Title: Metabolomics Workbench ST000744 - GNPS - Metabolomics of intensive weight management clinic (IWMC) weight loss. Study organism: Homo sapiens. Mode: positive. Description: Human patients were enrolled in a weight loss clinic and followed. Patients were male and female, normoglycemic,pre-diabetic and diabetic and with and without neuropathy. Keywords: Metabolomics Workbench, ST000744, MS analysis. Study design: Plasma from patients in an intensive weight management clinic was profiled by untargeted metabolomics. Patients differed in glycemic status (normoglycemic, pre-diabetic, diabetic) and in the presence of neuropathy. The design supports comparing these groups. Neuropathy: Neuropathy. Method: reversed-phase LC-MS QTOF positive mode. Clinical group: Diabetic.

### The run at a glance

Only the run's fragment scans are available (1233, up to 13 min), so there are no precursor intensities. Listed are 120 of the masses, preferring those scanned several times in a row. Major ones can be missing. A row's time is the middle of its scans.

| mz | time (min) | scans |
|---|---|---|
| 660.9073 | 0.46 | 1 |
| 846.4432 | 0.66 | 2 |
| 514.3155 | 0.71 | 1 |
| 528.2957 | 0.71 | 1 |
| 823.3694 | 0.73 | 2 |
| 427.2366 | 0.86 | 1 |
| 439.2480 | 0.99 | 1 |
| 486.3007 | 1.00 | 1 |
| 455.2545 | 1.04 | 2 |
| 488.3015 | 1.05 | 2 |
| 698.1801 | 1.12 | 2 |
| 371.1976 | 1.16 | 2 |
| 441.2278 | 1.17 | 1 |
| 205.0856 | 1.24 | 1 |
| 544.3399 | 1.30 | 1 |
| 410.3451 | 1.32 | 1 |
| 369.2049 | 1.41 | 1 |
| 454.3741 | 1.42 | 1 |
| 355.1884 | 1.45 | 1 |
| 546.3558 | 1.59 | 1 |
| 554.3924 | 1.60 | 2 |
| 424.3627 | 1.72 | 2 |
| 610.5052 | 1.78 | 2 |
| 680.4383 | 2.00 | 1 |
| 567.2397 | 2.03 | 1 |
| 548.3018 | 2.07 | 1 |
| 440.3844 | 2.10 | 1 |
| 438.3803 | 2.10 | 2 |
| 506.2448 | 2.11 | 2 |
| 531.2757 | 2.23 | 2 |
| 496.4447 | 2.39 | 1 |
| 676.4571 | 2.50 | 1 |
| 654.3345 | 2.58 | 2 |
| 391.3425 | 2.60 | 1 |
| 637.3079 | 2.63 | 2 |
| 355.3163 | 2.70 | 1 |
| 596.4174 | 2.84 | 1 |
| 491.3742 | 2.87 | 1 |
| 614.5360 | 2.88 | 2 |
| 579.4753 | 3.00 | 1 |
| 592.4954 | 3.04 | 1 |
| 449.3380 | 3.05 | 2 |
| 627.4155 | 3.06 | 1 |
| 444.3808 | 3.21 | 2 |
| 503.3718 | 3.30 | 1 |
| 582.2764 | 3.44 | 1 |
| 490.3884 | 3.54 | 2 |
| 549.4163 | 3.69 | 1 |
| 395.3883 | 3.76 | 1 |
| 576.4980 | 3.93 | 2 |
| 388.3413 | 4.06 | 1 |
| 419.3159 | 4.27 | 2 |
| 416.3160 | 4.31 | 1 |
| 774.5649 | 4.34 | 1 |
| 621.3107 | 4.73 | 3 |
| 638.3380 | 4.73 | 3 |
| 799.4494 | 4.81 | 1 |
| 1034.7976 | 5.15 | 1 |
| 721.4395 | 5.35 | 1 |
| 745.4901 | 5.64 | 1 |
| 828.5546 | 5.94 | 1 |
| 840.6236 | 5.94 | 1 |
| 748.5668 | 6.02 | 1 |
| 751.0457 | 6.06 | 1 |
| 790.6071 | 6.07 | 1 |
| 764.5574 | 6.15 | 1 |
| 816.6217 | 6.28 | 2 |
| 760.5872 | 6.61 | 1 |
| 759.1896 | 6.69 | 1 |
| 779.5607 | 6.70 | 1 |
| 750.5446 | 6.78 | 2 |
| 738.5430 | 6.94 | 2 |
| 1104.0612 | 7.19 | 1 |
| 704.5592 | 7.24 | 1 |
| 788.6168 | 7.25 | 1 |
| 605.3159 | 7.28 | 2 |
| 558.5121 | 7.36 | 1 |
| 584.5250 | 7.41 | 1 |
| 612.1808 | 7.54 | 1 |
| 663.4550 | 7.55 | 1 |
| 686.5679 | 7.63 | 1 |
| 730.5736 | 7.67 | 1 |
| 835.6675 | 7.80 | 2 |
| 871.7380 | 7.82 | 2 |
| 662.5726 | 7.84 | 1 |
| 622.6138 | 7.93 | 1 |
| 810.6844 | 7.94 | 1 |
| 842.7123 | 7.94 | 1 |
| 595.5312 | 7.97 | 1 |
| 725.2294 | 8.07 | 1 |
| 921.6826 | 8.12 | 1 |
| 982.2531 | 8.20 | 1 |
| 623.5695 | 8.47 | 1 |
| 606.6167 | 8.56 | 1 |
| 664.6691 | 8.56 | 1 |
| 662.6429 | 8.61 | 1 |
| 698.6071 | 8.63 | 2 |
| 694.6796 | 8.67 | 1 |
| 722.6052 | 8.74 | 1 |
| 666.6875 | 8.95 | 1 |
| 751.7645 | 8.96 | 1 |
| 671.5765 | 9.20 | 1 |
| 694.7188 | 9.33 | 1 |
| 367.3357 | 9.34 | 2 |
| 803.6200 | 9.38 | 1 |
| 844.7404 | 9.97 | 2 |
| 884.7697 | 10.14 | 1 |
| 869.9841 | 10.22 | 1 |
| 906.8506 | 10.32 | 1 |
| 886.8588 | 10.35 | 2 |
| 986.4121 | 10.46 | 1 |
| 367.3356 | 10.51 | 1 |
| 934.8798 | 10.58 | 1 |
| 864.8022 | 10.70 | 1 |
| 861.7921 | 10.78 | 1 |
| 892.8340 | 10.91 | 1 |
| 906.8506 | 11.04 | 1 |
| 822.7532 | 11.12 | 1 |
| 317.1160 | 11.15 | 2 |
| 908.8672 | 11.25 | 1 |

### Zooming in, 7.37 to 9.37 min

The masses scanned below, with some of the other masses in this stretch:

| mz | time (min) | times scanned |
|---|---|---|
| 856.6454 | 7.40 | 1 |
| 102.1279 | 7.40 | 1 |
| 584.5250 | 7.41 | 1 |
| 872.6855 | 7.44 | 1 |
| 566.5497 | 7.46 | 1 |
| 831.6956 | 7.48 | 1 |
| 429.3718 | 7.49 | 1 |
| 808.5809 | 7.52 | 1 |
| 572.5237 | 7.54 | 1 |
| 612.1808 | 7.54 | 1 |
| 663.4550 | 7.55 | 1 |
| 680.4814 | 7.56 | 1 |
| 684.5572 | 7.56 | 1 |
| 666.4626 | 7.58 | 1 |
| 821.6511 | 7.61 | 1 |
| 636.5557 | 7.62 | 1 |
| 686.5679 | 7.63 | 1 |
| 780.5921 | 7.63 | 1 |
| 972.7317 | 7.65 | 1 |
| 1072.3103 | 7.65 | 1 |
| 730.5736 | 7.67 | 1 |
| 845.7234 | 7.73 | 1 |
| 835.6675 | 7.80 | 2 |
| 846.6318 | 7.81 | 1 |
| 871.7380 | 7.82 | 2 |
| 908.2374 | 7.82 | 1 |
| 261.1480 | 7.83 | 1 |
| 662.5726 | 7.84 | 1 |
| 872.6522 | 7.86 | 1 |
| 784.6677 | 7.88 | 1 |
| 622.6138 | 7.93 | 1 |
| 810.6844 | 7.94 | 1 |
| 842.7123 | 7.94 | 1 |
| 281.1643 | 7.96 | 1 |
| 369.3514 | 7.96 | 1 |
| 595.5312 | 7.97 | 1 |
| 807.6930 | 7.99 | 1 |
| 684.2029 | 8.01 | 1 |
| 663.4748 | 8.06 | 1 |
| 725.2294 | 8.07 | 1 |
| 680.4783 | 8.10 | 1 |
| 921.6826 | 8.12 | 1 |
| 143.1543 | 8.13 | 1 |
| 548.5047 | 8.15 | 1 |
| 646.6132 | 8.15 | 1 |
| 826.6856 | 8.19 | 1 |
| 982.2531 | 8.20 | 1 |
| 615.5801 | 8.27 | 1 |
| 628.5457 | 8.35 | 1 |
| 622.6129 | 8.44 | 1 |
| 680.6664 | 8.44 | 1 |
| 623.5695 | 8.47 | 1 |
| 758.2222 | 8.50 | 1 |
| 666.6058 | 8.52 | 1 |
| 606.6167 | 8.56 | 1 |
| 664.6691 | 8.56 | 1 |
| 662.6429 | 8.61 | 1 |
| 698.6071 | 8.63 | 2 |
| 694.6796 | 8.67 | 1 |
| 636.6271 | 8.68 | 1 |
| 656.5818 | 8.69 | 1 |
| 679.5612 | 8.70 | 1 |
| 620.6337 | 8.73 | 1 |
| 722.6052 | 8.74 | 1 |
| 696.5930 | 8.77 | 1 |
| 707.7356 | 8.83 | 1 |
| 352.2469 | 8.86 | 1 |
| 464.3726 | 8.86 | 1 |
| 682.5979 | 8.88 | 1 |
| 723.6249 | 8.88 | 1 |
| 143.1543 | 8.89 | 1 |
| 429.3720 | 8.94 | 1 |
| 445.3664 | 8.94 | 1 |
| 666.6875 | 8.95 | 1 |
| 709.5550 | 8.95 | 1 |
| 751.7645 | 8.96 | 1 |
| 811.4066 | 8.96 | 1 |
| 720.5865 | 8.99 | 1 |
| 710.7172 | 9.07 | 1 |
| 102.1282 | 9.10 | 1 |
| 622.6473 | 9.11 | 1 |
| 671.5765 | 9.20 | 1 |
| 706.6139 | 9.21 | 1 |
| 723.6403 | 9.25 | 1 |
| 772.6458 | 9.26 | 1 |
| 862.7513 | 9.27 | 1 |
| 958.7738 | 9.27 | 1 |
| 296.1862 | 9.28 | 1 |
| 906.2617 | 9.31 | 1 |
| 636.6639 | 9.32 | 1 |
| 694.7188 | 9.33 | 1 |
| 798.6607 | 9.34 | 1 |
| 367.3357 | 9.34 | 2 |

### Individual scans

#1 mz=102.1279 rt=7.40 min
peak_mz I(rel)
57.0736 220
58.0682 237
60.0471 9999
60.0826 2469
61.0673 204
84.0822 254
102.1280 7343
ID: Tentative composition C6H16N+.

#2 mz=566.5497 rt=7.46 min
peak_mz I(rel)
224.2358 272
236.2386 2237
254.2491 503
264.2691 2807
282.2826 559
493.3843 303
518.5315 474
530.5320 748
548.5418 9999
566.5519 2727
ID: Tentatively the lipid Cer 36:1;O2 (C36H71NO3, [M+H]+).
Peak formulas, by exact mass: 264.2691: C18H34N+ | 518.5315: C35H68NO+ (CH4O2 lost) | 548.5418: C36H70NO2+ (H2O lost) | 566.5519: C36H72NO3+ precursor

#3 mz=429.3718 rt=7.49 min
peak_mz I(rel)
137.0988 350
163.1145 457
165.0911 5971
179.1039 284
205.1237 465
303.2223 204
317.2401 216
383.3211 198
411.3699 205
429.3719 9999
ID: Tentative composition C29H49O2+. This scan alone may not settle the call.
Peak formulas, by exact mass: 165.0911: C10H13O2+ | 429.3719: C29H49O2+ precursor

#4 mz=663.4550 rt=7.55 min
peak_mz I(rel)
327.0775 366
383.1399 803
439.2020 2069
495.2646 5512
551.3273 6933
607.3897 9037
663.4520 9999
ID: C42H63O4P, seen as [M+H]+. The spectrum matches Tris(2,4-di-tert-butylphenyl)phosphate, CC(C)(C)c1ccc(OP(=O)(Oc2ccc(C(C)(C)C)cc2C(C)(C)C)Oc2ccc(C(C)(C)C)cc2C(C)(C)C)c(C(C)(C)C)c1 (MSI level 2). (Organic acids and derivatives > Organic phosphoric acids and derivatives).
Peak formulas, by exact mass: 383.1399: C22H24O4P+ | 439.2020: C26H32O4P+ | 495.2646: C30H40O4P+ | 551.3273: C34H48O4P+ | 607.3897: C38H56O4P+ (C4H8 lost) | 663.4520: C42H64O4P+ precursor

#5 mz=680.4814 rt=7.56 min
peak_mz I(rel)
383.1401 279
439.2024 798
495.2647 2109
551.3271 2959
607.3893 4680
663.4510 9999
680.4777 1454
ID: Comes out with scan 4, and together they fit one molecule, C42H63O4P, as [M+H]+ there and [M+NH4]+ here. [M+NH4]+ of C42H63O4P, probably Tris(2,4-di-tert-butylphenyl)phosphate, CC(C)(C)c1ccc(OP(=O)(Oc2ccc(C(C)(C)C)cc2C(C)(C)C)Oc2ccc(C(C)(C)C)cc2C(C)(C)C)c(C(C)(C)C)c1. Class: Organic phosphoric acids and derivatives.
Candidates for C42H63O4P [M+NH4]+, with the chance of each: Tris(2,4-di-tert-butylphenyl)phosphate, CC(C)(C)c1ccc(OP(=O)(Oc2ccc(C(C)(C)C)cc2C(C)(C)C)Oc2ccc(C(C)(C)C)cc2C(C)(C)C)c(C(C)(C)C)c1, p=73% | tris(3,5-ditert-butylphenyl) phosphate, CC(C)(C)c1cc(OP(=O)(Oc2cc(C(C)(C)C)cc(C(C)(C)C)c2)Oc2cc(C(C)(C)C)cc(C(C)(C)C)c2)cc(C(C)(C)C)c1, p=4% | none of these, p=23%
Peak formulas, by exact mass: 439.2024: C26H32O4P+ | 495.2647: C30H40O4P+ | 551.3271: C34H48O4P+ | 607.3893: C38H56O4P+ (C4H11N lost) | 663.4510: C42H64O4P+ (NH3 lost) | 680.4777: C42H67NO4P+ precursor

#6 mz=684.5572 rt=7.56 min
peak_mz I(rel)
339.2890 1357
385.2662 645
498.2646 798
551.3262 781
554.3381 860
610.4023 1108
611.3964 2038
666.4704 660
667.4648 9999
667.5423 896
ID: Tentative composition C43H74NO5+. Some main peaks are unassigned, so the spectrum may be mixed.

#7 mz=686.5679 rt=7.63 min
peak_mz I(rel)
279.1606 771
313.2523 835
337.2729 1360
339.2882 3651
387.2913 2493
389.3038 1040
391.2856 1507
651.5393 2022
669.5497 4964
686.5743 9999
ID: Composition C43H76NO5+; not identified further. Class: Glycerolipids.
Peak formulas, by exact mass: 279.1606: C19H21NO+• | 313.2523: C22H33O+ | 337.2729: C21H37O3+ | 339.2882: C21H39O3+ | 389.3038: C25H41O3+ | 391.2856: C24H39O4+ | 686.5743: C43H76NO5+ precursor

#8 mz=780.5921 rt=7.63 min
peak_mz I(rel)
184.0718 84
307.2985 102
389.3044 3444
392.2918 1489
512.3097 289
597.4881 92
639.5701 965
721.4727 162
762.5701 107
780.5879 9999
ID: Tentatively the lipid PE O-40:5 (C45H82NO7P, [M+H]+).
Peak formulas, by exact mass: 389.3044: C25H41O3+ | 392.2918: C20H43NO4P+ | 512.3097: C27H47NO6P+ | 639.5701: C43H75O3+ | 780.5879: C45H83NO7P+ precursor

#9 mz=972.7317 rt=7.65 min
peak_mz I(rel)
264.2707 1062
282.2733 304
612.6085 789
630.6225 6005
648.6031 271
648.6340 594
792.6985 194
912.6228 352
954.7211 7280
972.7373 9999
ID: Likely formula C54H101NO13 ([M+H]+, ion C54H102NO13+). This scan alone may not settle the call.
Peak formulas, by exact mass: 612.6085: C42H78NO+ | 954.7211: C54H100NO12+ (H2O lost) | 972.7373: C54H102NO13+ precursor

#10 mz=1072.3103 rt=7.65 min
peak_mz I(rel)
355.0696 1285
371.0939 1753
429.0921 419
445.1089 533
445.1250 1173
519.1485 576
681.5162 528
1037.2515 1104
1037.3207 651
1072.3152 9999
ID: Reads as siloxane background ion. This scan alone may not settle the call.

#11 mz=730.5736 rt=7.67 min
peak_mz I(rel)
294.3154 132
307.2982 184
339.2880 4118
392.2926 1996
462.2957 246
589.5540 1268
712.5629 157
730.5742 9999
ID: Tentatively the lipid PE O-36:2 (C41H80NO7P, [M+H]+).
Peak formulas, by exact mass: 307.2982: C21H39O+ | 339.2880: C21H39O3+ | 462.2957: C23H45NO6P+ | 589.5540: C39H73O3+ | 730.5742: C41H81NO7P+ precursor

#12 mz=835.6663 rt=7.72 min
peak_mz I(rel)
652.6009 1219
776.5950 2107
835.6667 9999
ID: [M+Na]+ of SM 42:2;O2, C47H93N2O6P.
Peak formulas, by exact mass: 776.5950: C44H84NNaO6P+ (C3H9N lost) | 835.6667: C47H93N2NaO6P+ precursor

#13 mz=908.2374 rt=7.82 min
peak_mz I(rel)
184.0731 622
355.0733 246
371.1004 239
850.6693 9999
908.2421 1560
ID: Reads as siloxane background ion. This scan alone may not settle the call.

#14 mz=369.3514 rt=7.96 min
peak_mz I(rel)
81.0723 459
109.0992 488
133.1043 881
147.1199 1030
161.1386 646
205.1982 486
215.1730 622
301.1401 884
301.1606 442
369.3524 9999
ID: Tentative composition C27H45+. May be an in-source fragment.

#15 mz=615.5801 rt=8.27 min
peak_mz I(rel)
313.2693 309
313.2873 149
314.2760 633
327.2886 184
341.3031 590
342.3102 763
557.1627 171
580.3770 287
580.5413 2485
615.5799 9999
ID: Tentative composition C37H76NO5+.

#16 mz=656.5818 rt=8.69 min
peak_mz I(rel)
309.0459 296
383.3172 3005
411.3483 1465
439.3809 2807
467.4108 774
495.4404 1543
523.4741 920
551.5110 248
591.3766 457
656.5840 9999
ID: Composition C39H78NO6+; not identified further. Class: Glycerolipids. This scan alone may not settle the call.
Peak formulas, by exact mass: 383.3172: C23H43O4+ | 411.3483: C25H47O4+ | 467.4108: C29H55O4+ | 495.4404: C31H59O4+ | 656.5840: C39H78NO6+ precursor

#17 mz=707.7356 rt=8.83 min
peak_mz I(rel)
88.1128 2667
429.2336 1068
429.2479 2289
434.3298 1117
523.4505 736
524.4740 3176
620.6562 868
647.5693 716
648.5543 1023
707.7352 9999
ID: Small ions: 88.1128 C5H14N+.

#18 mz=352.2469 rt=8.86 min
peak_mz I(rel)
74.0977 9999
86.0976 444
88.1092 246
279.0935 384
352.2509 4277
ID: Tentative composition C20H34NO4+. This scan alone may not settle the call.

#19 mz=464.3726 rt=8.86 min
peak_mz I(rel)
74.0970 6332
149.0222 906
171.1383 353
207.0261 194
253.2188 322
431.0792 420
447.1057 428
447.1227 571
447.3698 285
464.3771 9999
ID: Small ions: 171.1383 C10H19O2+, 74.0970 C4H12N+. Formula candidates: C28H50NO4+ 0.29.

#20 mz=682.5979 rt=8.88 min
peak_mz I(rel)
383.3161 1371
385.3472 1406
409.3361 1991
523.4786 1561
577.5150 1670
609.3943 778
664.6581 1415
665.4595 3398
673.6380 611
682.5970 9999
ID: Composition C41H80NO6+; not identified further. This scan alone may not settle the call.

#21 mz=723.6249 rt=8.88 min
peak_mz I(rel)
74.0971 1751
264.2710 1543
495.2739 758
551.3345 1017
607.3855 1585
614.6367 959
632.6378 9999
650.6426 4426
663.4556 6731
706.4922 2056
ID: Tentative composition C43H83N2O6+. Another ion of the same compound would help confirm this.

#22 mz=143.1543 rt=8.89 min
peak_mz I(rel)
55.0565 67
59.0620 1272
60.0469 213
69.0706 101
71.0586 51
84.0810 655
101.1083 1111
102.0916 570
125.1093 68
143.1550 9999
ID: Tentative composition C8H19N2+. Another ion of the same compound would help confirm this.

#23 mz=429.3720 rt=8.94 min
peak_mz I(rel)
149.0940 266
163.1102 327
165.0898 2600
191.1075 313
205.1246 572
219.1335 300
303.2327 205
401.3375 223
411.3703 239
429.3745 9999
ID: Composition C29H49O2+; not identified further. Class: Prenol lipids. This scan alone may not settle the call.
Candidates for C29H48O2 [M+H]+, with the chance of each: Cc1c(C)c2c(c(C)c1O)C=CC(C)(CCCC(C)CCCC(C)CCCC(C)C)O2, p=24% | C=C(C)C(CCC(C)CCCC(C)C)CCC1(C)CCc2c(C)c(O)c(C)c(C)c2O1, p=4% | none of these, p=72%
Peak formulas, by exact mass: 165.0898: C10H13O2+ | 191.1075: C12H15O2+ | 303.2327: C20H31O2+ | 429.3745: C29H49O2+ precursor

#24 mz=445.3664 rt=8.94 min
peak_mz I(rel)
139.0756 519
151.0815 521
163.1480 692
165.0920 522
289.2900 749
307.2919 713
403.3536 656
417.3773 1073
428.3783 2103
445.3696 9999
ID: Tentative composition C29H49O3+. The call may need more than this one scan.

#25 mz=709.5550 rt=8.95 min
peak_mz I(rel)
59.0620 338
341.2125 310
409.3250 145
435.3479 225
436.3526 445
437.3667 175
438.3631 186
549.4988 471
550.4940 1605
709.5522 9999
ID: Composition C47H74NaO3+; not identified further. Another ion of the same compound would help confirm this.

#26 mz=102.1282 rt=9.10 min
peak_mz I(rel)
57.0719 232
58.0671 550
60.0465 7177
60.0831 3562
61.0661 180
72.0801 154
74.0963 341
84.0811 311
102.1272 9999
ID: Tentative composition C6H16N+.

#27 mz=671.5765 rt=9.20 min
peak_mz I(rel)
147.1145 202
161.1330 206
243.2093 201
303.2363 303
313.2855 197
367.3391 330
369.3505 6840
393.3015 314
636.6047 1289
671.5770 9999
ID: Likely the lipid CE 20:5 (C47H74O2, [M+H]+). This scan alone may not settle the call.
Peak formulas, by exact mass: 369.3505: C27H45+ | 671.5770: C47H75O2+ precursor

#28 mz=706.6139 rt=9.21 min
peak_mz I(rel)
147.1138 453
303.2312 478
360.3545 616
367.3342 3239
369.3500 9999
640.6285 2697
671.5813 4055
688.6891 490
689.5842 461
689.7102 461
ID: Tentatively the lipid CE 20:4;O (C47H76O3, [M+NH4]+). This scan alone may not settle the call.
Peak formulas, by exact mass: 303.2312: C20H31O2+ | 367.3342: C27H43+ | 369.3500: C27H45+ | 689.5842: C47H77O3+ (NH3 lost)

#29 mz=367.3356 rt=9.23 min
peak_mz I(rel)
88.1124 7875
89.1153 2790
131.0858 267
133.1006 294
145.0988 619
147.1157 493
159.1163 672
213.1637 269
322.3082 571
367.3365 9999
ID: Small ions: 159.1163 C12H15+, 88.1124 C5H14N+.

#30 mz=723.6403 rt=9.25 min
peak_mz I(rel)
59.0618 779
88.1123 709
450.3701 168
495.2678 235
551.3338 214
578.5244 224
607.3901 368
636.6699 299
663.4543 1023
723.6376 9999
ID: Tentative composition C47H83N2O3+. Another ion of the same compound would help confirm this.

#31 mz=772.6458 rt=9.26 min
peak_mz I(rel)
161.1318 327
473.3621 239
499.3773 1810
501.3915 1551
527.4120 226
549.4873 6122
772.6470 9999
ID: Tentative composition C48H86NO6+.
Peak formulas, by exact mass: 161.1318: C12H17+ | 499.3773: C32H51O4+ | 501.3915: C32H53O4+ | 549.4873: C35H65O4+ | 772.6470: C48H86NO6+ precursor

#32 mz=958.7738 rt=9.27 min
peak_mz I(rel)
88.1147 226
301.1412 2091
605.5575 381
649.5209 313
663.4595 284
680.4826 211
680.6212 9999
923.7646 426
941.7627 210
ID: Tentative composition C56H105NNaO9+. Another ion of the same compound would help confirm this.
Peak formulas, by exact mass: 680.6212: C42H82NO5+

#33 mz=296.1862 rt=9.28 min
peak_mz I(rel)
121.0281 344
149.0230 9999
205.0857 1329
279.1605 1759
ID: [M+NH4]+ of C16H22O4; probably Dibutyl phthalate, CCCCOC(=O)c1ccccc1C(=O)OCCCC or a near isomer. Class: Benzene and substituted derivatives.
Candidates for C16H22O4 [M+NH4]+, with the chance of each: Dibutyl phthalate, CCCCOC(=O)c1ccccc1C(=O)OCCCC, p=45% | Diisobutyl phthalate, CC(C)COC(=O)c1ccccc1C(=O)OCC(C)C, p=3% | none of these, p=52%
Peak formulas, by exact mass: 149.0230: C8H5O3+

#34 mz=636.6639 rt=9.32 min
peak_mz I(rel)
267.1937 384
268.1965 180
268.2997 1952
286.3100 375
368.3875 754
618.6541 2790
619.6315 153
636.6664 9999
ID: Tentatively N-[(2S,3R)-3-hydroxyoctadecan-2-yl]tetracosanamide, CCCCCCCCCCCCCCCCCCCCCCCC(=O)NC(C)C(O)CCCCCCCCCCCCCCC or a related isomer (C42H85NO2, [M+H]+).
Peak formulas, by exact mass: 268.2997: C18H38N+ | 286.3100: C18H40NO+ | 368.3875: C24H50NO+ | 618.6541: C42H84NO+ (H2O lost) | 636.6664: C42H86NO2+ precursor

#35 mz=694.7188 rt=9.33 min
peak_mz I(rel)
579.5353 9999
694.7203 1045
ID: Reads as inorganic or metal-containing ion.

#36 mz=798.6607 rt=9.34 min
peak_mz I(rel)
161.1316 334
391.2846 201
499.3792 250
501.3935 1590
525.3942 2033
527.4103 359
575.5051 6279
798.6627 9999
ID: Tentative composition C50H88NO6+.
Peak formulas, by exact mass: 161.1316: C12H17+ | 501.3935: C32H53O4+ | 525.3942: C34H53O4+ | 527.4103: C34H55O4+ | 798.6627: C50H88NO6+ precursor

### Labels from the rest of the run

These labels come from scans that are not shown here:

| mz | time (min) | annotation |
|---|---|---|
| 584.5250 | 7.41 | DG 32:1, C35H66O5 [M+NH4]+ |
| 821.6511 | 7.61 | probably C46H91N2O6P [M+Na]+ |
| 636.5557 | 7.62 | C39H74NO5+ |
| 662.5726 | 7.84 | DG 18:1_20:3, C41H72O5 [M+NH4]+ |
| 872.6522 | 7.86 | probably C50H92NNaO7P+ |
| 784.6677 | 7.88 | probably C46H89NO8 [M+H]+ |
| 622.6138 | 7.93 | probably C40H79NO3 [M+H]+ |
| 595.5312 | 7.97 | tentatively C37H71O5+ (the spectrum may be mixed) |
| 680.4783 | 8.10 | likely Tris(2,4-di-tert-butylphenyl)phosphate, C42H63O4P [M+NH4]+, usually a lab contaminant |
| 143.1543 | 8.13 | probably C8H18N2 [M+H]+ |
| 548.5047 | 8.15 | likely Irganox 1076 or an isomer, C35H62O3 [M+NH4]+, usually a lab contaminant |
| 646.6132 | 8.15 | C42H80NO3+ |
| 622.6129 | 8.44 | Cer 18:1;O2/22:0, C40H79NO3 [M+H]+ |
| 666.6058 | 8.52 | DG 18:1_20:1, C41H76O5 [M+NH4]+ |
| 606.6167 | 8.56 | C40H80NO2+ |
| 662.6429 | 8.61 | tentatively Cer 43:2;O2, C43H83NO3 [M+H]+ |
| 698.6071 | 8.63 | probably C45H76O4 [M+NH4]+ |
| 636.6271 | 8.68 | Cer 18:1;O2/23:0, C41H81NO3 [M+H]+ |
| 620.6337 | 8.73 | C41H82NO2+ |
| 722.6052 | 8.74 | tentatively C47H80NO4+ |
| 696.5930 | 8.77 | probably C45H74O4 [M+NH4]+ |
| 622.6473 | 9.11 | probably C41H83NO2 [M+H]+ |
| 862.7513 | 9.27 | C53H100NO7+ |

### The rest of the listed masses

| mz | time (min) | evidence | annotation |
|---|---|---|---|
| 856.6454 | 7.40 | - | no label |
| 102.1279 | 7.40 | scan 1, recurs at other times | tentatively C6H16N+ (perhaps background, or a peak's tail) |
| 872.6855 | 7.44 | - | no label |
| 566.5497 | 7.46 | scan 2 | tentatively Cer 36:1;O2, C36H71NO3 [M+H]+ |
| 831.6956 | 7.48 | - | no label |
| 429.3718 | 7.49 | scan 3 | tentatively C29H49O2+ |
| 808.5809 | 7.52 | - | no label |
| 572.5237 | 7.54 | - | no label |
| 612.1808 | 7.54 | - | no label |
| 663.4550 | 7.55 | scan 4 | putatively Tris(2,4-di-tert-butylphenyl)phosphate, C42H63O4P [M+H]+, usually a lab contaminant |
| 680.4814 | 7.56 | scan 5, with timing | probably [M+NH4]+ of the molecule that gives 663.4550 (putatively Tris(2,4-di-tert-butylphenyl)phosphate), usually a lab contaminant |
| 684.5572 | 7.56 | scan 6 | tentatively C43H74NO5+ (the spectrum may be mixed) |
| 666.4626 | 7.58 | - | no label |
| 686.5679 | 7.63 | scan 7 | C43H76NO5+ |
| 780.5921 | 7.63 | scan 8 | tentatively PE O-40:5, C45H82NO7P [M+H]+ |
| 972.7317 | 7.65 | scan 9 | probably C54H101NO13 [M+H]+ |
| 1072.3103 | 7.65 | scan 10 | probably a siloxane background ion |
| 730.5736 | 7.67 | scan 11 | tentatively PE O-36:2, C41H80NO7P [M+H]+ |
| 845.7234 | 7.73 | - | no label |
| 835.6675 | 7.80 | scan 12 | SM 42:2;O2, C47H93N2O6P [M+Na]+ |
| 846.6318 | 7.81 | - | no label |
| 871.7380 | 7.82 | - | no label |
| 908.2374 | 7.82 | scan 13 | probably a siloxane background ion |
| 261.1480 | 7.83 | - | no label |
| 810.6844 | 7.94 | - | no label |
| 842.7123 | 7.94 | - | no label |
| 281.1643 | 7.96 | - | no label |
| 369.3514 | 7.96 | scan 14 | tentatively C27H45+ |
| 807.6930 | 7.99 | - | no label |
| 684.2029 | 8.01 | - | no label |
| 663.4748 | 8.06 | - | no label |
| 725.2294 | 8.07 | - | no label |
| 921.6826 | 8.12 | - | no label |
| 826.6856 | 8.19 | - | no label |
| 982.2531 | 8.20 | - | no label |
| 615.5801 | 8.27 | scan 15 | perhaps an isotope peak of C37H76NO5+ |
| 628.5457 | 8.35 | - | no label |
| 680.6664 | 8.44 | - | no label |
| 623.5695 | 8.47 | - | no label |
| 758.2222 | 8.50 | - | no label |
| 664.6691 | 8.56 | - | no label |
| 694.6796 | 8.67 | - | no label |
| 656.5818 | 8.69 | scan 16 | probably C39H78NO6+ |
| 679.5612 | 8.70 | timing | probably [M+H]+ of the molecule that gives 696.5930 (C45H74O4) |
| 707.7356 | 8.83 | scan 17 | no label |
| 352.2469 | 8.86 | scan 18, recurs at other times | tentatively C20H34NO4+ (perhaps background, or a peak's tail) |
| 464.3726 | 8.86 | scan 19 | no label |
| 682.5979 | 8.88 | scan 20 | probably C41H80NO6+ |
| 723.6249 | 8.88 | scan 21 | tentatively C43H83N2O6+ |
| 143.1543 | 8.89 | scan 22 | tentatively C8H19N2+ |
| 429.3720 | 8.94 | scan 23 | probably C29H49O2+ |
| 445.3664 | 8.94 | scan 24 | tentatively C29H49O3+ |
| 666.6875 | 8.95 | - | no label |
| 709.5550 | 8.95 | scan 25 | probably C47H74NaO3+ |
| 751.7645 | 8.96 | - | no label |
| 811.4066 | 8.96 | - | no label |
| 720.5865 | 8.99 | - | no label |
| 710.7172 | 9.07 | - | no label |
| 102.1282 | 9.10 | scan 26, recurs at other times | tentatively C6H16N+ (perhaps background, or a peak's tail) |
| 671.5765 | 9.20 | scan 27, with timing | likely CE 20:5, C47H74O2 [M+H]+, though it may just be [M+H-H2O]+ of the molecule that gives 706.6139 (tentatively CE 20:4;O) |
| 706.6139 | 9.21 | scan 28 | tentatively CE 20:4;O, C47H76O3 [M+NH4]+ |
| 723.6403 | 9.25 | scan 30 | tentatively C47H83N2O3+ |
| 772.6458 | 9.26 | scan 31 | tentatively C48H86NO6+ |
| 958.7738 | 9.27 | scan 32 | tentatively C56H105NNaO9+ |
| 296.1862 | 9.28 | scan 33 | likely Dibutyl phthalate or an isomer, C16H22O4 [M+NH4]+, usually a lab contaminant |
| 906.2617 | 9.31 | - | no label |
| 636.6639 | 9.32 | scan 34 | tentatively N-[(2S,3R)-3-hydroxyoctadecan-2-yl]tetracosanamide or an isomer, C42H85NO2 [M+H]+ |
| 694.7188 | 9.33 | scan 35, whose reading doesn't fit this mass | no label |
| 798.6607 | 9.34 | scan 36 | tentatively C50H88NO6+ |
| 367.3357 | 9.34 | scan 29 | no label |

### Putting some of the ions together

- At 7.55 min, 2 masses probably come from one molecule, putatively Tris(2,4-di-tert-butylphenyl)phosphate (C42H63O4P), usually a lab contaminant: 663.4550 [M+H]+ and 680.4814 [M+NH4]+.
- At 8.77 min, 2 masses probably come from one molecule, C45H74O4: 696.5930 [M+NH4]+ and 679.5612 [M+H]+.